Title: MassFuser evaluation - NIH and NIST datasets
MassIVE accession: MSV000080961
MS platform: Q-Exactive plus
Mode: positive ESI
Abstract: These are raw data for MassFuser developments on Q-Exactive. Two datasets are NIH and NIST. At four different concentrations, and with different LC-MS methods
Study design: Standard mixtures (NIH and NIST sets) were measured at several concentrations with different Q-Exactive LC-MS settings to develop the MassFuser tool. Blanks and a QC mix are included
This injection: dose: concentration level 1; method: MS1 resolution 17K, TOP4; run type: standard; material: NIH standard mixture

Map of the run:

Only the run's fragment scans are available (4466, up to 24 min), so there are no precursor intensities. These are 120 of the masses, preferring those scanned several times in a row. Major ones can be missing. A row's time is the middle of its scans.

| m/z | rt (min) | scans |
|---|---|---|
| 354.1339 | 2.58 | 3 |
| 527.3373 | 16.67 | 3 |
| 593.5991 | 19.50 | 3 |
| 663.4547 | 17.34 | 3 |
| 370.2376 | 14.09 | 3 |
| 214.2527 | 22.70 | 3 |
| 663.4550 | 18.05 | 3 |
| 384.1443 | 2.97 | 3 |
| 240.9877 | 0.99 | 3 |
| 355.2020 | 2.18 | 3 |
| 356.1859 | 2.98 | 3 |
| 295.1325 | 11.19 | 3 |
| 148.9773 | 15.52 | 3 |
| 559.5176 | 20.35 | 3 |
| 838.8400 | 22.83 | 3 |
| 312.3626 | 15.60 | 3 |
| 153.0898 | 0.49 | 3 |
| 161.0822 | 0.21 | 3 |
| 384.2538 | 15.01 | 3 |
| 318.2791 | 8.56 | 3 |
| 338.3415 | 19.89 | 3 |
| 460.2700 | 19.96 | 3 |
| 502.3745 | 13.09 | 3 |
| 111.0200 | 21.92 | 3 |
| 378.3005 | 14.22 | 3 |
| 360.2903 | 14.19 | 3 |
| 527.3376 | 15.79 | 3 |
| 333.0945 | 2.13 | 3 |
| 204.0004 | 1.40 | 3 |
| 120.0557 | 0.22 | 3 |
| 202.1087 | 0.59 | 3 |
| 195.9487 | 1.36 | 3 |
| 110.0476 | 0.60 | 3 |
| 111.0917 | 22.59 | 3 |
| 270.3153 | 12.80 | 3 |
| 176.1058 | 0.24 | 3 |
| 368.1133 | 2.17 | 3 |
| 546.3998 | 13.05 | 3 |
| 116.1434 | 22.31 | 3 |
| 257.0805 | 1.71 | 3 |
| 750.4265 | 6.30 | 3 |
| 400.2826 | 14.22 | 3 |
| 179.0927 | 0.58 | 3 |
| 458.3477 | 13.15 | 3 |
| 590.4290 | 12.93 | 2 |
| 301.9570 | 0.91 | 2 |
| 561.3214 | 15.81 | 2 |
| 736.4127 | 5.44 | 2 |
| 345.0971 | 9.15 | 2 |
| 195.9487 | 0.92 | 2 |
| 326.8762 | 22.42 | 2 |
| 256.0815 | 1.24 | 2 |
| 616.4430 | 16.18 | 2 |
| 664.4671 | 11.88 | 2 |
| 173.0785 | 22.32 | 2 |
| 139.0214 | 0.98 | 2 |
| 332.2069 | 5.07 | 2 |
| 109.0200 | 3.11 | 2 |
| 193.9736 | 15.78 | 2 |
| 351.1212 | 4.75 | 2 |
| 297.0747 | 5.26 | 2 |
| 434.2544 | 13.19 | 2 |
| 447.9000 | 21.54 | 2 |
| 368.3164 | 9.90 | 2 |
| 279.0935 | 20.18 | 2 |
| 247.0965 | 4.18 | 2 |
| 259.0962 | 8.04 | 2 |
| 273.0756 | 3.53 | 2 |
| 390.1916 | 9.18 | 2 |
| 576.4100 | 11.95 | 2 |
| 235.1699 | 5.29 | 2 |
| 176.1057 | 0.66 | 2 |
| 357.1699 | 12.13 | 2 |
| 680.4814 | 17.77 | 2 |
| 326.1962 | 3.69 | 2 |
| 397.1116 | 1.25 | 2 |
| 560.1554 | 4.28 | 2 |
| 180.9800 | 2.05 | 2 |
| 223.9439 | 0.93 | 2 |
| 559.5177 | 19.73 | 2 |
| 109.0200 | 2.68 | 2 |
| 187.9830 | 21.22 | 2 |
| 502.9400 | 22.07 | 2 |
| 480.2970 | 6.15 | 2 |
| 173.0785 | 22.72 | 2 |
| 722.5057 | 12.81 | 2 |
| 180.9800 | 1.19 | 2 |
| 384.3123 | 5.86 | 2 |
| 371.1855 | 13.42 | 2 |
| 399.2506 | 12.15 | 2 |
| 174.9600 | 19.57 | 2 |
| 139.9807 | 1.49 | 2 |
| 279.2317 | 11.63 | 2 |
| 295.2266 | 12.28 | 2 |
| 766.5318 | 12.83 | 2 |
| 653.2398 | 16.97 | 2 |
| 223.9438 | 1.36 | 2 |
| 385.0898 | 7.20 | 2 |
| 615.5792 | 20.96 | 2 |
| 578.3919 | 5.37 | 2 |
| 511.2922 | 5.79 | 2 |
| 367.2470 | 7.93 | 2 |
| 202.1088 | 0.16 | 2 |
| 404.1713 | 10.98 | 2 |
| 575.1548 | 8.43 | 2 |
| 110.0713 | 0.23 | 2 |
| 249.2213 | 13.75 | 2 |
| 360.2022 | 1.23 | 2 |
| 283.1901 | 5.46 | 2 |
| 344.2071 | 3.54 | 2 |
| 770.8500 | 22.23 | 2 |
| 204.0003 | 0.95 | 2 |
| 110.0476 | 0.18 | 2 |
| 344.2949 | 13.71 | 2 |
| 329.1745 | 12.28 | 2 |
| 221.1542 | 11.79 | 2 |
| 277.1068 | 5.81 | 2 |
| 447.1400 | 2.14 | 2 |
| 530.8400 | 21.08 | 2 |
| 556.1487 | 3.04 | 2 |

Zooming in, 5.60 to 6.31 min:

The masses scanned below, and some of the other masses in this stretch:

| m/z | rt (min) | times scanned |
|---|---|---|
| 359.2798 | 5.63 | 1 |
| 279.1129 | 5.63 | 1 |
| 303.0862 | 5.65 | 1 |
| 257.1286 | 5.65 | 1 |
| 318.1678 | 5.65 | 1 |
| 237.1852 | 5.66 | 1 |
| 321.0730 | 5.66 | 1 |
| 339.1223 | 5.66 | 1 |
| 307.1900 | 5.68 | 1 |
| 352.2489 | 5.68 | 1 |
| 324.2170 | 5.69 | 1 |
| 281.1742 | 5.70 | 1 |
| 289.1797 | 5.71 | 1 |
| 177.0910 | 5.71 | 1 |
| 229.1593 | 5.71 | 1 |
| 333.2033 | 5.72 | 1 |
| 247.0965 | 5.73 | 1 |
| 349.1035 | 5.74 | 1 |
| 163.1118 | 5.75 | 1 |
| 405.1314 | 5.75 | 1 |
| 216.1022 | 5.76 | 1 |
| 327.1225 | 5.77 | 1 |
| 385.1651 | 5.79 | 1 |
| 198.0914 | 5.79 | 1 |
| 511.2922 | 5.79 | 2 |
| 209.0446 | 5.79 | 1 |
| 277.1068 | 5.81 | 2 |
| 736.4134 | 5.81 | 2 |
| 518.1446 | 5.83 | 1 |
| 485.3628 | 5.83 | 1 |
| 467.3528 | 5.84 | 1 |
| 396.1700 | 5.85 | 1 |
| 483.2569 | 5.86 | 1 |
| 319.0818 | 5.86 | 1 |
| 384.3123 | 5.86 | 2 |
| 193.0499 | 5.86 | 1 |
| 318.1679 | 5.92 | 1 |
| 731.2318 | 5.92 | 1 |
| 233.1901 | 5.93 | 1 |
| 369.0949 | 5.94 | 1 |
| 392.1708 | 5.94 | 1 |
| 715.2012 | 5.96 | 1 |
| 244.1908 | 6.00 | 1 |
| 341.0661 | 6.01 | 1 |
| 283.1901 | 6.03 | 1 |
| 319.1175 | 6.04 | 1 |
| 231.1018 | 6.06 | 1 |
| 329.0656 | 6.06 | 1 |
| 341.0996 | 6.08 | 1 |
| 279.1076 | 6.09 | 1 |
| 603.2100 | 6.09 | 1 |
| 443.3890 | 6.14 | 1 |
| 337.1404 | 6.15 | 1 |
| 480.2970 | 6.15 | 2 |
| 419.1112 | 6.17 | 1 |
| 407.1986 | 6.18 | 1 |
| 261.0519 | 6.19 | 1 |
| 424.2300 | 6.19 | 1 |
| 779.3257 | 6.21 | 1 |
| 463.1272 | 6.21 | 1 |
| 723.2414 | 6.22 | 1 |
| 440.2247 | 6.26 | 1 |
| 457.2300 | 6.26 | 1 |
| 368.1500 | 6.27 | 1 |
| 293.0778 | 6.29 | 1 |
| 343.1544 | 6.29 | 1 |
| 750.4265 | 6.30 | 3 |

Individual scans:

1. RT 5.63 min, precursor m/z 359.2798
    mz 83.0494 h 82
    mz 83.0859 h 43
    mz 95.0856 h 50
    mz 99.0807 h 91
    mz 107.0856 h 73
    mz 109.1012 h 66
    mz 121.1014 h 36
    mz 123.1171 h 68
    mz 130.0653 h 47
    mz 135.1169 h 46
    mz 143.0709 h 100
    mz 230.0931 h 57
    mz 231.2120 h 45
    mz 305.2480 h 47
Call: Ion C20H39O5+, likely [M+H]+ of C20H38O5; structure open. Estimated probability 0.87.
Fragment ions:
- 305.2480 C20H33O2+ loss of 3 H2O
- 231.2120 C17H27+
- 143.0709 C7H11O3+
- 135.1169 C10H15+
- 123.1171 C9H15+
- 121.1014 C9H13+
- 109.1012 C8H13+
- 107.0856 C8H11+
- 99.0807 C6H11O+
- 95.0856 C7H11+
- 83.0859 C6H11+
- 83.0494 C5H7O+

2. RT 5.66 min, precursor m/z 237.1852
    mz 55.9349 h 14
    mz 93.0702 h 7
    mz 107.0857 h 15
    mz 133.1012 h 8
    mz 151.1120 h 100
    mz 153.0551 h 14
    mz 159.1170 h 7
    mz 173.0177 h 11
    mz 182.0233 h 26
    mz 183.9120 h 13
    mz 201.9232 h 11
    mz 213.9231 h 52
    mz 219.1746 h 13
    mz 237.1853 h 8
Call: Composition C15H25O2+; not identified further. Much of the strong signal is not assigned to this ion.

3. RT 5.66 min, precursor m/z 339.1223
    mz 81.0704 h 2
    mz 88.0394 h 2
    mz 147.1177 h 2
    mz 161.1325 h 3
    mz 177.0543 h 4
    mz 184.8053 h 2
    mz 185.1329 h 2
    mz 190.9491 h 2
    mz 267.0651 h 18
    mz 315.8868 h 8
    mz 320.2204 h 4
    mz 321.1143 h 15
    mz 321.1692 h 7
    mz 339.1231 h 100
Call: Tentative composition C20H19O5+. A better scan would help confirm this.

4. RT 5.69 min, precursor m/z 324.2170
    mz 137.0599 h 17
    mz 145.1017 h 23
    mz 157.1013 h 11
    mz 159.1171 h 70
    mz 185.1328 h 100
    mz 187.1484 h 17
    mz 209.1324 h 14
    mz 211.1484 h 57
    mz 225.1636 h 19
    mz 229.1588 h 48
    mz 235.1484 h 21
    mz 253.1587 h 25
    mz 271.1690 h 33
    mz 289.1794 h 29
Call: Composition C18H30NO4+; not identified further. Estimated probability 0.99.
Fragment ions:
- 289.1794 C18H25O3+ loss of H2O + NH3
- 271.1690 C18H23O2+ loss of 2 H2O + NH3
- 253.1587 C18H21O+
- 235.1484 C18H19+
- 229.1588 C16H21O+
- 225.1636 C17H21+
- 211.1484 C16H19+
- 209.1324 C16H17+
- 187.1484 C14H19+ loss of C4H11NO4
- 159.1171 C12H15+ loss of C6H15NO4
- 157.1013 C12H13+
- 145.1017 C11H13+ loss of C7H17NO4
- 137.0599 C8H9O2+ loss of C10H21NO2

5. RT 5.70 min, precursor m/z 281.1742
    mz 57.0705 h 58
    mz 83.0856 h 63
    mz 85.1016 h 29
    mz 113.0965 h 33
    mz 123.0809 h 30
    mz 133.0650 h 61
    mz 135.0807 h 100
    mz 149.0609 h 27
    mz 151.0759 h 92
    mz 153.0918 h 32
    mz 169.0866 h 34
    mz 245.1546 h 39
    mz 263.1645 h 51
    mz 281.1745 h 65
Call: Composition C16H25O4+; not identified further. Estimated probability 1.00.
Fragment ions:
- 281.1745 C16H25O4+ precursor
- 263.1645 C16H23O3+ loss of H2O
- 245.1546 C16H21O2+ loss of 2 H2O
- 169.0866 C9H13O3+ loss of C7H12O
- 153.0918 C9H13O2+ loss of C7H12O2
- 151.0759 C9H11O2+ loss of C7H14O2
- 135.0807 C9H11O+ loss of C7H14O3
- 133.0650 C9H9O+ loss of C7H16O3
- 123.0809 C8H11O+ loss of C8H14O3
- 113.0965 C7H13O+ loss of C9H12O3
- 85.1016 C6H13+ loss of C10H12O4
- 83.0856 C6H11+ loss of C10H14O4
- 57.0705 C4H9+

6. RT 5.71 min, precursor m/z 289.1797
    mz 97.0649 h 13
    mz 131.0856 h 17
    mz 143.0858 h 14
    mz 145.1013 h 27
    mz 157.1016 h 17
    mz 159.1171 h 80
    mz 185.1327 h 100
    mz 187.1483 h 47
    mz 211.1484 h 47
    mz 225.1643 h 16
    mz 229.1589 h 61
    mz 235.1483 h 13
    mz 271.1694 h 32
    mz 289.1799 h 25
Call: Composition C18H25O3+; not identified further. Estimated probability 0.99.
Fragment ions:
- 289.1799 C18H25O3+ precursor
- 271.1694 C18H23O2+ loss of H2O
- 235.1483 C18H19+ loss of 3 H2O
- 229.1589 C16H21O+ loss of C2H4O2
- 225.1643 C17H21+ loss of CH2O2 + H2O
- 211.1484 C16H19+ loss of C2H6O3
- 187.1483 C14H19+ loss of C4H6O3
- 185.1327 C14H17+ loss of C4H8O3
- 159.1171 C12H15+ loss of C6H10O3
- 157.1016 C12H13+ loss of C6H12O3
- 145.1013 C11H13+ loss of C7H12O3
- 143.0858 C11H11+ loss of C7H14O3
- 131.0856 C10H11+ loss of C8H14O3
- 97.0649 C6H9O+ loss of C12H16O2

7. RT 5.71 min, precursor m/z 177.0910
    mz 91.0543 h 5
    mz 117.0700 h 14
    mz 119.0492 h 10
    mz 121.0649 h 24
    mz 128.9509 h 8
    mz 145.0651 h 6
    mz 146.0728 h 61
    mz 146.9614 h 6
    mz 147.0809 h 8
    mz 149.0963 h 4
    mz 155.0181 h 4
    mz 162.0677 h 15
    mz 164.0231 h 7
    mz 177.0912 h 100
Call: Composition C11H13O2+; not identified further. Estimated probability 1.00.
Fragment ions:
- 177.0912 C11H13O2+ precursor
- 162.0677 C10H10O2+•
- 149.0963 C10H13O+ loss of CO
- 147.0809 C10H11O+ loss of CH2O
- 146.0728 C10H10O+•
- 145.0651 C10H9O+ loss of CH4O
- 121.0649 C8H9O+ loss of C3H4O
- 119.0492 C8H7O+ loss of C3H6O
- 117.0700 C9H9+ loss of C2H4O2
- 91.0543 C7H7+ loss of C4H6O2

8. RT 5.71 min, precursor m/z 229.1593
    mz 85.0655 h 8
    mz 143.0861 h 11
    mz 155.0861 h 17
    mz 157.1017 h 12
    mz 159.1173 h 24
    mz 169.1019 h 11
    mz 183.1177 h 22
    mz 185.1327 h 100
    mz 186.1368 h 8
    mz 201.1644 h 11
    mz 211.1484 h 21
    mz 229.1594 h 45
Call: Tentative composition C16H21O+. Estimated probability 0.84.
Fragment ions:
- 229.1594 C16H21O+ precursor
- 211.1484 C16H19+ loss of H2O
- 201.1644 C15H21+ loss of CO
- 185.1327 C14H17+ loss of C2H4O
- 183.1177 C14H15+ loss of C2H6O
- 169.1019 C13H13+ loss of C3H8O
- 159.1173 C12H15+ loss of C4H6O
- 157.1017 C12H13+ loss of C4H8O
- 155.0861 C12H11+ loss of C4H10O
- 143.0861 C11H11+ loss of C5H10O
- 85.0655 C5H9O+ loss of C11H12

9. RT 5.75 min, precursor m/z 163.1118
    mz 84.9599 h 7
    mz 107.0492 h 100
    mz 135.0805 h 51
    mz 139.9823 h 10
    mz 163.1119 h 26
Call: Composition C11H15O+; not identified further. Estimated probability 1.00.
Fragment ions:
- 163.1119 C11H15O+ precursor
- 135.0805 C9H11O+ loss of C2H4
- 107.0492 C7H7O+ loss of C4H8
Structure candidates for C11H16O2 [M+H-H2O]+, most likely first:
- 1-(4-ethoxyphenyl)propan-1-ol, CCOc1ccc(C(O)CC)cc1 (0.18)
- something else (0.82)

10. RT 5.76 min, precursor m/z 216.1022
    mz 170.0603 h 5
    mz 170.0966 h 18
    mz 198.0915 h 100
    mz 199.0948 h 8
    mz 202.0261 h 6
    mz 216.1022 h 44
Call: Composition C13H14NO2+; not identified further. Estimated probability 1.00.
Fragment ions:
- 216.1022 C13H14NO2+ precursor
- 198.0915 C13H12NO+ loss of H2O
- 170.0966 C12H12N+ loss of CH2O2
- 170.0603 C11H8NO+ loss of C2H6O

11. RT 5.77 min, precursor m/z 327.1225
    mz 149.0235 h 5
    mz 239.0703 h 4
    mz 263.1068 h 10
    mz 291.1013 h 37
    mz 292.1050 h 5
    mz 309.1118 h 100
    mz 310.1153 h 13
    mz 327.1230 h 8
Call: Composition C19H19O5+; not identified further. Estimated probability 1.00.
Fragment ions:
- 327.1230 C19H19O5+ precursor
- 309.1118 C19H17O4+ loss of H2O
- 291.1013 C19H15O3+ loss of 2 H2O
- 263.1068 C18H15O2+ loss of CH2O2 + H2O
- 239.0703 C15H11O3+ loss of C4H8O2
- 149.0235 C8H5O3+ loss of C11H14O2

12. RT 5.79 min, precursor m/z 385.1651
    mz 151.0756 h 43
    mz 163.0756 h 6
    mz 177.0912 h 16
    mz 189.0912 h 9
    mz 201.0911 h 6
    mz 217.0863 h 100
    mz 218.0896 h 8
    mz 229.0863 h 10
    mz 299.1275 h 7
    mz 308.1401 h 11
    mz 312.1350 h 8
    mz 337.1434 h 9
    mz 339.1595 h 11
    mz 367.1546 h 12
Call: Composition C22H25O6+; not identified further. Estimated probability 0.99.
Fragment ions:
- 367.1546 C22H23O5+ loss of H2O
- 339.1595 C21H23O4+ loss of CH2O2
- 337.1434 C21H21O4+ loss of CH4O2
- 308.1401 C20H20O3+•
- 299.1275 C18H19O4+ loss of C4H6O2
- 229.0863 C14H13O3+ loss of C8H12O3
- 217.0863 C13H13O3+ loss of C9H12O3
- 201.0911 C13H13O2+ loss of C9H12O4
- 189.0912 C12H13O2+ loss of C10H12O4
- 177.0912 C11H13O2+
- 163.0756 C10H11O2+
- 151.0756 C9H11O2+

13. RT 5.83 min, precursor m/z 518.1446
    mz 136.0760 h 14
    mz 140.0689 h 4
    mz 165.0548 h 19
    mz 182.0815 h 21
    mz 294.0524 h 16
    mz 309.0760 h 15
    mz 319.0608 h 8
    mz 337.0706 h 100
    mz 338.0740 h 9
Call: Tentative formulas, best first: C28H24NO9+ 0.66. Assuming C28H24NO9+: fragment formulas: 337.0706 C19H13O6+, 319.0608 C19H11O5+, 309.0760 C18H13O5+, 182.0815 C9H12NO3+, 165.0548 C9H9O3+, 136.0760 C8H10NO+. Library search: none.

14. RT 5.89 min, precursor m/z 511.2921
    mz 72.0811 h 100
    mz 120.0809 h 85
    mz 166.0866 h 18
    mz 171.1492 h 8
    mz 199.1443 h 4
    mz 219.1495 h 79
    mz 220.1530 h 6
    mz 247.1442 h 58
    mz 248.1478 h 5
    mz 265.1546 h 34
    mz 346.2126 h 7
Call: Likely Bilaid A, CC(C)C(NC(=O)C(N)Cc1ccccc1)C(=O)NC(C(=O)NC(Cc1ccccc1)C(=O)O)C(C)C or a close isomer (C28H38N4O5, [M+H]+). Estimated probability 0.72.
Fragment ions:
- 346.2126 C19H28N3O3+ loss of C9H11NO2
- 265.1546 C14H21N2O3+
- 247.1442 C14H19N2O2+
- 219.1495 C13H19N2O+
- 199.1443 C10H19N2O2+
- 171.1492 C9H19N2O+
- 166.0866 C9H12NO2+
- 120.0809 C8H10N+
- 72.0811 C4H10N+

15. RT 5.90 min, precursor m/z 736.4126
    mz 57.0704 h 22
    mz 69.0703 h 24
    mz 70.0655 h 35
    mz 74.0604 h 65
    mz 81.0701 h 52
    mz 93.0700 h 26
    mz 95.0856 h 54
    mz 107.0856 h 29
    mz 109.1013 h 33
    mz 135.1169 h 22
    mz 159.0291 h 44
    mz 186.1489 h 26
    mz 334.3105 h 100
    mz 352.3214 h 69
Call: Tentative composition C35H62NO15+. Estimated probability 0.80.
Fragment ions:
- 352.3214 C22H42NO2+
- 334.3105 C22H40NO+
- 186.1489 C10H20NO2+
- 159.0291 C6H7O5+
- 135.1169 C10H15+
- 109.1013 C8H13+
- 107.0856 C8H11+
- 95.0856 C7H11+
- 93.0700 C7H9+
- 81.0701 C6H9+
- 74.0604 C3H8NO+
- 70.0655 C4H8N+
- 69.0703 C5H9+
- 57.0704 C4H9+

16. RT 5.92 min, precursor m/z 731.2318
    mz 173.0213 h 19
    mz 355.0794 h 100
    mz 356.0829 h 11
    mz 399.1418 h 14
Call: Tentative formulas, best first: C32H44O17P+ 0.25; C37H40NaO14+ 0.23. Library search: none.

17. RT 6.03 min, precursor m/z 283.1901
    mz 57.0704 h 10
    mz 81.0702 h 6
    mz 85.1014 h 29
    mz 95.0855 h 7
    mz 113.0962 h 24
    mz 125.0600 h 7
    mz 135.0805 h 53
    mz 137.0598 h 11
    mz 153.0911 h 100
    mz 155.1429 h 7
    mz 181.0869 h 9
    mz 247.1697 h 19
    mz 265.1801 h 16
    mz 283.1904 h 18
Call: Neutral formula C16H26O4 ([M+H]+); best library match 8-hydroxy-2-[(1S)-1-hydroxyheptyl]-2,3,4,6,7,8-hexahydrochromen-5-one, SMILES CCCCCCC(O)C1CCC2=C(O1)C(O)CCC2=O. No standard was run, so an isomer is possible. Compound class: Organoheterocyclic compounds / Benzopyrans.
Fragment ions:
- 283.1904 C16H27O4+ precursor
- 265.1801 C16H25O3+ loss of H2O
- 247.1697 C16H23O2+ loss of 2 H2O
- 155.1429 C10H19O+ loss of C6H8O3
- 153.0911 C9H13O2+ loss of C7H14O2
- 137.0598 C8H9O2+ loss of C8H18O2
- 135.0805 C9H11O+ loss of C7H16O3
- 125.0600 C7H9O2+ loss of C9H18O2
- 113.0962 C7H13O+ loss of C9H14O3
- 95.0855 C7H11+ loss of C9H16O4
- 85.1014 C6H13+ (piece *CCCCCC)
- 81.0702 C6H9+
- 57.0704 C4H9+ (piece *CCCC)

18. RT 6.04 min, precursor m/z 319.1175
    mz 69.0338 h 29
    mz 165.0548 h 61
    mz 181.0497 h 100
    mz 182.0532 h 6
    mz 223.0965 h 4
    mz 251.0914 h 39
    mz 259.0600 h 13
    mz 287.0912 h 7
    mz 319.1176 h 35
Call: Level 2: Dechlorogriseofulvin | C17H18O6 | [M+H]+ | COC1=CC(=O)CC(C)C12Oc1cc(OC)cc(OC)c1C2=O Isomers are not excluded. Compound class: Organoheterocyclic compounds / Benzofurans.
Fragment ions:
- 319.1176 C17H19O6+ precursor
- 287.0912 C16H15O5+ loss of CH4O
- 251.0914 C13H15O5+ loss of C4H4O
- 223.0965 C12H15O4+ loss of C5H4O2
- 181.0497 C9H9O4+ loss of C8H10O2
- 165.0548 C9H9O3+ loss of C8H10O3
- 69.0338 C4H5O+

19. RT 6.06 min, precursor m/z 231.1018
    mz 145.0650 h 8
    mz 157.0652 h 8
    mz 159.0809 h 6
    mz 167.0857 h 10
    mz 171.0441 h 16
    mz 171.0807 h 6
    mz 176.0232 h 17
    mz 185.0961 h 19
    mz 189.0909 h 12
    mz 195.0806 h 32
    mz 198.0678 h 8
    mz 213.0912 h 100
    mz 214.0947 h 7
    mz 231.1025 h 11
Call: Composition C14H15O3+; not identified further. Estimated probability 1.00.
Fragment ions:
- 231.1025 C14H15O3+ precursor
- 213.0912 C14H13O2+ loss of H2O
- 195.0806 C14H11O+ loss of 2 H2O
- 189.0909 C12H13O2+ loss of C2H2O
- 185.0961 C13H13O+ loss of CH2O2
- 171.0807 C12H11O+ loss of C2H4O2
- 171.0441 C11H7O2+ loss of C3H8O
- 167.0857 C13H11+ loss of CH2O2 + H2O
- 159.0809 C11H11O+ loss of C3H4O2
- 157.0652 C11H9O+ loss of C3H6O2
- 145.0650 C10H9O+ loss of C4H6O2

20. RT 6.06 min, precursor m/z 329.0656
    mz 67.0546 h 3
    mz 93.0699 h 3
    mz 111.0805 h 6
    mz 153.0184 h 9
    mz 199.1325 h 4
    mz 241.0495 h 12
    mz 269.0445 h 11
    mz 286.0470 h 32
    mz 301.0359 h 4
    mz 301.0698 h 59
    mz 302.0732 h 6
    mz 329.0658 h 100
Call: Composition C17H13O7+; not identified further. Estimated probability 0.99.
Fragment ions:
- 329.0658 C17H13O7+ precursor
- 301.0698 C16H13O6+ loss of CO
- 301.0359 C15H9O7+ loss of C2H4
- 286.0470 C15H10O6+•
- 269.0445 C15H9O5+ loss of C2H4O2
- 241.0495 C14H9O4+ loss of C3H4O3
- 153.0184 C7H5O4+ loss of C10H8O3
- 67.0546 C5H7+

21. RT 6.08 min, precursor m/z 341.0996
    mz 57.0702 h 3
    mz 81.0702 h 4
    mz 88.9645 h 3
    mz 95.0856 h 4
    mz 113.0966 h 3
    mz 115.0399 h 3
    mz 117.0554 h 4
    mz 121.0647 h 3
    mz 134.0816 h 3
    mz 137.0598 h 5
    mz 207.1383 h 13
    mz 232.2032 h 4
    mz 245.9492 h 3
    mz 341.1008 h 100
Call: Elutes with scan 18, and the two masses fit one molecule, C17H18O6, as [M+H]+ there and [M+Na]+ here. That would make the ion C17H18NaO6+.

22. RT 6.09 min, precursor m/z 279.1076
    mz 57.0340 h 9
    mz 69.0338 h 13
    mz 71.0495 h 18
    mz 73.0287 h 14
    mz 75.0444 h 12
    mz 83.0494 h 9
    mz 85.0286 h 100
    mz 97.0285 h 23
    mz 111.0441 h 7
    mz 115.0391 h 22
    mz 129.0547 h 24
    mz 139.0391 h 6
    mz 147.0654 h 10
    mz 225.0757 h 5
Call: Composition C11H19O8+; not identified further. Estimated probability 0.99. Likely class: Organooxygen compounds.
Fragment ions:
- 225.0757 C11H13O5+ loss of 3 H2O
- 147.0654 C6H11O4+ loss of C5H8O4
- 139.0391 C7H7O3+
- 129.0547 C6H9O3+ loss of C5H10O5
- 115.0391 C5H7O3+ loss of C6H12O5
- 111.0441 C6H7O2+ loss of C5H12O6
- 97.0285 C5H5O2+ loss of C6H14O6
- 85.0286 C4H5O2+ loss of C7H14O6
- 83.0494 C5H7O+ loss of C6H12O7
- 75.0444 C3H7O2+
- 73.0287 C3H5O2+
- 71.0495 C4H7O+
- 69.0338 C4H5O+
- 57.0340 C3H5O+

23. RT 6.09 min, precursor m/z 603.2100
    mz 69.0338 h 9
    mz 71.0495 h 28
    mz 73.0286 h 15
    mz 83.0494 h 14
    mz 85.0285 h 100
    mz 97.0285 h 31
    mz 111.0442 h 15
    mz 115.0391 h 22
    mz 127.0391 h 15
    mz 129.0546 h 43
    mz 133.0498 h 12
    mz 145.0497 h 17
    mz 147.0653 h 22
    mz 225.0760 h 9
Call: Composition C23H39O18+; not identified further. Estimated probability 0.98. Likely class: Organooxygen compounds.
Fragment ions:
- 225.0760 C11H13O5+
- 147.0653 C6H11O4+
- 145.0497 C6H9O4+
- 133.0498 C5H9O4+
- 129.0546 C6H9O3+
- 127.0391 C6H7O3+
- 115.0391 C5H7O3+
- 111.0442 C6H7O2+
- 97.0285 C5H5O2+
- 85.0285 C4H5O2+
- 83.0494 C5H7O+
- 73.0286 C3H5O2+
- 71.0495 C4H7O+
- 69.0338 C4H5O+

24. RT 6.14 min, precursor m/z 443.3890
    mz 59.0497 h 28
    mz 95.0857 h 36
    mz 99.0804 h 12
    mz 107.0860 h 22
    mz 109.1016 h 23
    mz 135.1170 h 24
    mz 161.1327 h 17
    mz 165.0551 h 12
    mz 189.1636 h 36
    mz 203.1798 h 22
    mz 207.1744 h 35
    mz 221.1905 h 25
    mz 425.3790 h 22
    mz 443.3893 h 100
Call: Composition C30H51O2+; not identified further. Estimated probability 1.00. Likely class: Prenol lipids.
Fragment ions:
- 443.3893 C30H51O2+ precursor
- 425.3790 C30H49O+ loss of H2O
- 221.1905 C15H25O+
- 207.1744 C14H23O+
- 203.1798 C15H23+
- 189.1636 C14H21+
- 161.1327 C12H17+
- 135.1170 C10H15+
- 109.1016 C8H13+
- 107.0860 C8H11+
- 99.0804 C6H11O+
- 95.0857 C7H11+
- 59.0497 C3H7O+

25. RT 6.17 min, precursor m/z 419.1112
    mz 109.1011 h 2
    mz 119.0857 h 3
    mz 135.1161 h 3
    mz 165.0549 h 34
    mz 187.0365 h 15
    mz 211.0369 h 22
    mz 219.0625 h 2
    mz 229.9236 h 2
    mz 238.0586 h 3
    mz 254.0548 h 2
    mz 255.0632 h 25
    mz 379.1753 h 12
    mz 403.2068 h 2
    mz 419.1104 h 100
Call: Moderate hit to [7-methyl-6,8-dioxo-3-[(E)-prop-1-enyl]isochromen-7-yl] 4-hydroxy-2-methoxy-6-methylbenzoate, CC=CC1=CC2=CC(=O)C(C)(OC(=O)c3c(C)cc(O)cc3OC)C(=O)C2=CO1; C22H20O7 as [M+Na]+. The formula is firmer than the structure. (Organoheterocyclic compounds / Azaphilones).
Fragment ions:
- 419.1104 C22H20NaO7+ precursor
- 255.0632 C13H12NaO4+ loss of C9H8O3
- 211.0369 C11H8NaO3+
- 187.0365 C9H8NaO3+
- 165.0549 C9H9O3+

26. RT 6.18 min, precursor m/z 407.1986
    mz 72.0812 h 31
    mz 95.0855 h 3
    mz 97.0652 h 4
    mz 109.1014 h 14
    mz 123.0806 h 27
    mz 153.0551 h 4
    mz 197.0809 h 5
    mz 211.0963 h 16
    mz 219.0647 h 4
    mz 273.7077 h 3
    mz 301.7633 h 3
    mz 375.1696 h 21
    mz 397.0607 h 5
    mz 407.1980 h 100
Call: Tentative composition C24H27N2O4+. A better scan would help confirm this. Estimated probability 0.68.
Fragment ions:
- 407.1980 C24H27N2O4+ precursor
- 375.1696 C23H23N2O3+ loss of CH4O
- 219.0647 C12H11O4+ loss of C12H16N2
- 211.0963 C11H15O4+ loss of C13H12N2
- 197.0809 C10H13O4+
- 153.0551 C8H9O3+
- 123.0806 C8H11O+
- 109.1014 C8H13+
- 97.0652 C6H9O+
- 95.0855 C7H11+
- 72.0812 C4H10N+

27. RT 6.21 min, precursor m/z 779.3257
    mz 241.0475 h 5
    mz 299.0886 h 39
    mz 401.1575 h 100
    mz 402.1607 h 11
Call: Composition C40H52NaO14+; not identified further. Estimated probability 0.99. Likely class: Coumarins and derivatives.
Fragment ions:
- 401.1575 C20H26NaO7+
- 299.0886 C15H16NaO5+
- 241.0475 C12H10NaO4+

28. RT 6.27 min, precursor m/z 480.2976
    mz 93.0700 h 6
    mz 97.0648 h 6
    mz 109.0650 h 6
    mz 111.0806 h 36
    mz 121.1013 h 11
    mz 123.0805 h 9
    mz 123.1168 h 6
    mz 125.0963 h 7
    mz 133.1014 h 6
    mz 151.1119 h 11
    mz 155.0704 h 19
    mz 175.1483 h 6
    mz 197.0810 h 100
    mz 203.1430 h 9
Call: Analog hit: Verrucosidinol | COc1c(C)c(C(C)(O)C(O)C(C)=CC(C)=CC2(C)OC(C)C3(C)OC23)oc(=O)c1C | [M+NH4]+ | delta +28.0313 | +C2H4. That gives C26H38O7 ([M+NH4]+). The link is tentative.
Fragment ions:
- 203.1430 C14H19O+
- 197.0810 C10H13O4+
- 175.1483 C13H19+
- 155.0704 C8H11O3+
- 151.1119 C10H15O+
- 133.1014 C10H13+
- 125.0963 C8H13O+
- 123.1168 C9H15+
- 123.0805 C8H11O+
- 121.1013 C9H13+
- 111.0806 C7H11O+
- 109.0650 C7H9O+
- 97.0648 C6H9O+
- 93.0700 C7H9+

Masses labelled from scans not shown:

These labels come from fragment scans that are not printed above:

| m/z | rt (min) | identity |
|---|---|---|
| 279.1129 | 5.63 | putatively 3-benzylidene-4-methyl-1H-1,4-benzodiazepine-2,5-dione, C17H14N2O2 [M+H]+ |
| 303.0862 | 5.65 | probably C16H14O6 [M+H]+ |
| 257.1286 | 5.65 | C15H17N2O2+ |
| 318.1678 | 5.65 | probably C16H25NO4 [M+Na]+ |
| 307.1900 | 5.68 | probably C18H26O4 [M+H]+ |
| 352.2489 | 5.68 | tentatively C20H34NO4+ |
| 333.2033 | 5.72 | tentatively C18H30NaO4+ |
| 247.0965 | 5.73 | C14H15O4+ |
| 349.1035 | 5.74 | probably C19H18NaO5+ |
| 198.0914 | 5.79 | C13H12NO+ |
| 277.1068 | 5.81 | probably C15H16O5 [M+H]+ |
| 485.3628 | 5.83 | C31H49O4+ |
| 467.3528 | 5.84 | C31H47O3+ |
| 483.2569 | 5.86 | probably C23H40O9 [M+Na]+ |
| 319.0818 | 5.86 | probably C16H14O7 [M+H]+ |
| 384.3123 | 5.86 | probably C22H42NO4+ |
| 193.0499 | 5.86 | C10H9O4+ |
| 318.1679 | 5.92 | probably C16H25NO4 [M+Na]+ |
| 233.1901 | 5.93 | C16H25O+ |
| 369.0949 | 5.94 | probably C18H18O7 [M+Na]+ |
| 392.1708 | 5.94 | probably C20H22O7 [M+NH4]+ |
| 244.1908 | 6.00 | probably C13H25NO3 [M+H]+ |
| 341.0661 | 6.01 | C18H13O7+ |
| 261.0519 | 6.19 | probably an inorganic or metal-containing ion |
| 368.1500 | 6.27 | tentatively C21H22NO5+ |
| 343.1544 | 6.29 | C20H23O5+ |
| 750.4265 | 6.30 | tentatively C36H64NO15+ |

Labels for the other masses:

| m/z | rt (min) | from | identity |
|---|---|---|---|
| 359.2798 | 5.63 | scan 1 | probably C20H38O5 [M+H]+ |
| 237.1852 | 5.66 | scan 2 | probably C15H25O2+ (the spectrum may be mixed) |
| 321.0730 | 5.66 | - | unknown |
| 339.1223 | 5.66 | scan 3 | tentatively C20H19O5+ |
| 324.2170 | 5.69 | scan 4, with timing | probably [M+NH4]+ of the molecule that gives 307.1900 (C18H26O4) |
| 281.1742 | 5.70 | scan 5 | C16H25O4+ |
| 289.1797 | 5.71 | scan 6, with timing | probably [M+H-H2O]+ of the molecule that gives 307.1900 (C18H26O4) |
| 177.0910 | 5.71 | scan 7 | C11H13O2+ |
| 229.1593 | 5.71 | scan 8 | tentatively C16H21O+ |
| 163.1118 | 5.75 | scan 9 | C11H15O+ |
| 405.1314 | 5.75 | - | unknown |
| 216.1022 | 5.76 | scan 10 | C13H14NO2+ |
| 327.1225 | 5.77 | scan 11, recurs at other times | C19H19O5+ (perhaps background, or a peak's tail) |
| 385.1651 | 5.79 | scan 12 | C22H25O6+ |
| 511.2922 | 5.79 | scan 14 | likely Bilaid A or an isomer, C28H38N4O5 [M+H]+ |
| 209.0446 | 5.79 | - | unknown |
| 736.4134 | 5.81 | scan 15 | tentatively C35H62NO15+ |
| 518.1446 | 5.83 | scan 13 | unknown |
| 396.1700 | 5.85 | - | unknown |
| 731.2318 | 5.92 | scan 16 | unknown |
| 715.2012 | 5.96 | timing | probably [2M+Na]+ of the molecule that gives 369.0949 (C18H18O7) |
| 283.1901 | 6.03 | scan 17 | putatively 8-hydroxy-2-[(1S)-1-hydroxyheptyl]-2,3,4,6,7,8-hexahydrochromen-5-one, C16H26O4 [M+H]+ |
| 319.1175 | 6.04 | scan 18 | putatively Dechlorogriseofulvin, C17H18O6 [M+H]+ |
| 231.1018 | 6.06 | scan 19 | C14H15O3+ |
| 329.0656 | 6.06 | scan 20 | C17H13O7+ |
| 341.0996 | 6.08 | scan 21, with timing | probably [M+Na]+ of the molecule that gives 319.1175 (putatively Dechlorogriseofulvin) |
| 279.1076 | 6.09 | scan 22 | C11H19O8+ |
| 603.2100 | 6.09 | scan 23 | C23H39O18+ |
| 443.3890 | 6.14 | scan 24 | C30H51O2+ |
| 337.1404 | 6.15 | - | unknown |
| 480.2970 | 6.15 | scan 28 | probably C26H38O7 [M+NH4]+ |
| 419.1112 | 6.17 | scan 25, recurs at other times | tentatively [7-methyl-6,8-dioxo-3-[(E)-prop-1-enyl]isochromen-7-yl] 4-hydroxy-2-methoxy-6-methylbenzoate or an isomer, C22H20O7 [M+Na]+ (perhaps background, or a peak's tail) |
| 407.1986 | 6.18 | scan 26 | tentatively C24H27N2O4+ |
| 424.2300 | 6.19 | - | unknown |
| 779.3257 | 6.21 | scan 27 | C40H52NaO14+ |
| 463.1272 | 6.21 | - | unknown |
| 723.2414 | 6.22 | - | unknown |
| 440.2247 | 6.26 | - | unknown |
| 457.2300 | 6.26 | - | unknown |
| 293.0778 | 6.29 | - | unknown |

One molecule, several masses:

- At 5.68 min, 3 masses probably come from one molecule, C18H26O4: 307.1900 [M+H]+, 324.2170 [M+NH4]+ and 289.1797 [M+H-H2O]+.
- At 5.94 min, 2 masses probably come from one molecule, C18H18O7: 369.0949 [M+Na]+ and 715.2012 [2M+Na]+.
- At 6.04 min, 2 masses probably come from one molecule, putatively Dechlorogriseofulvin (C17H18O6): 319.1175 [M+H]+ and 341.0996 [M+Na]+.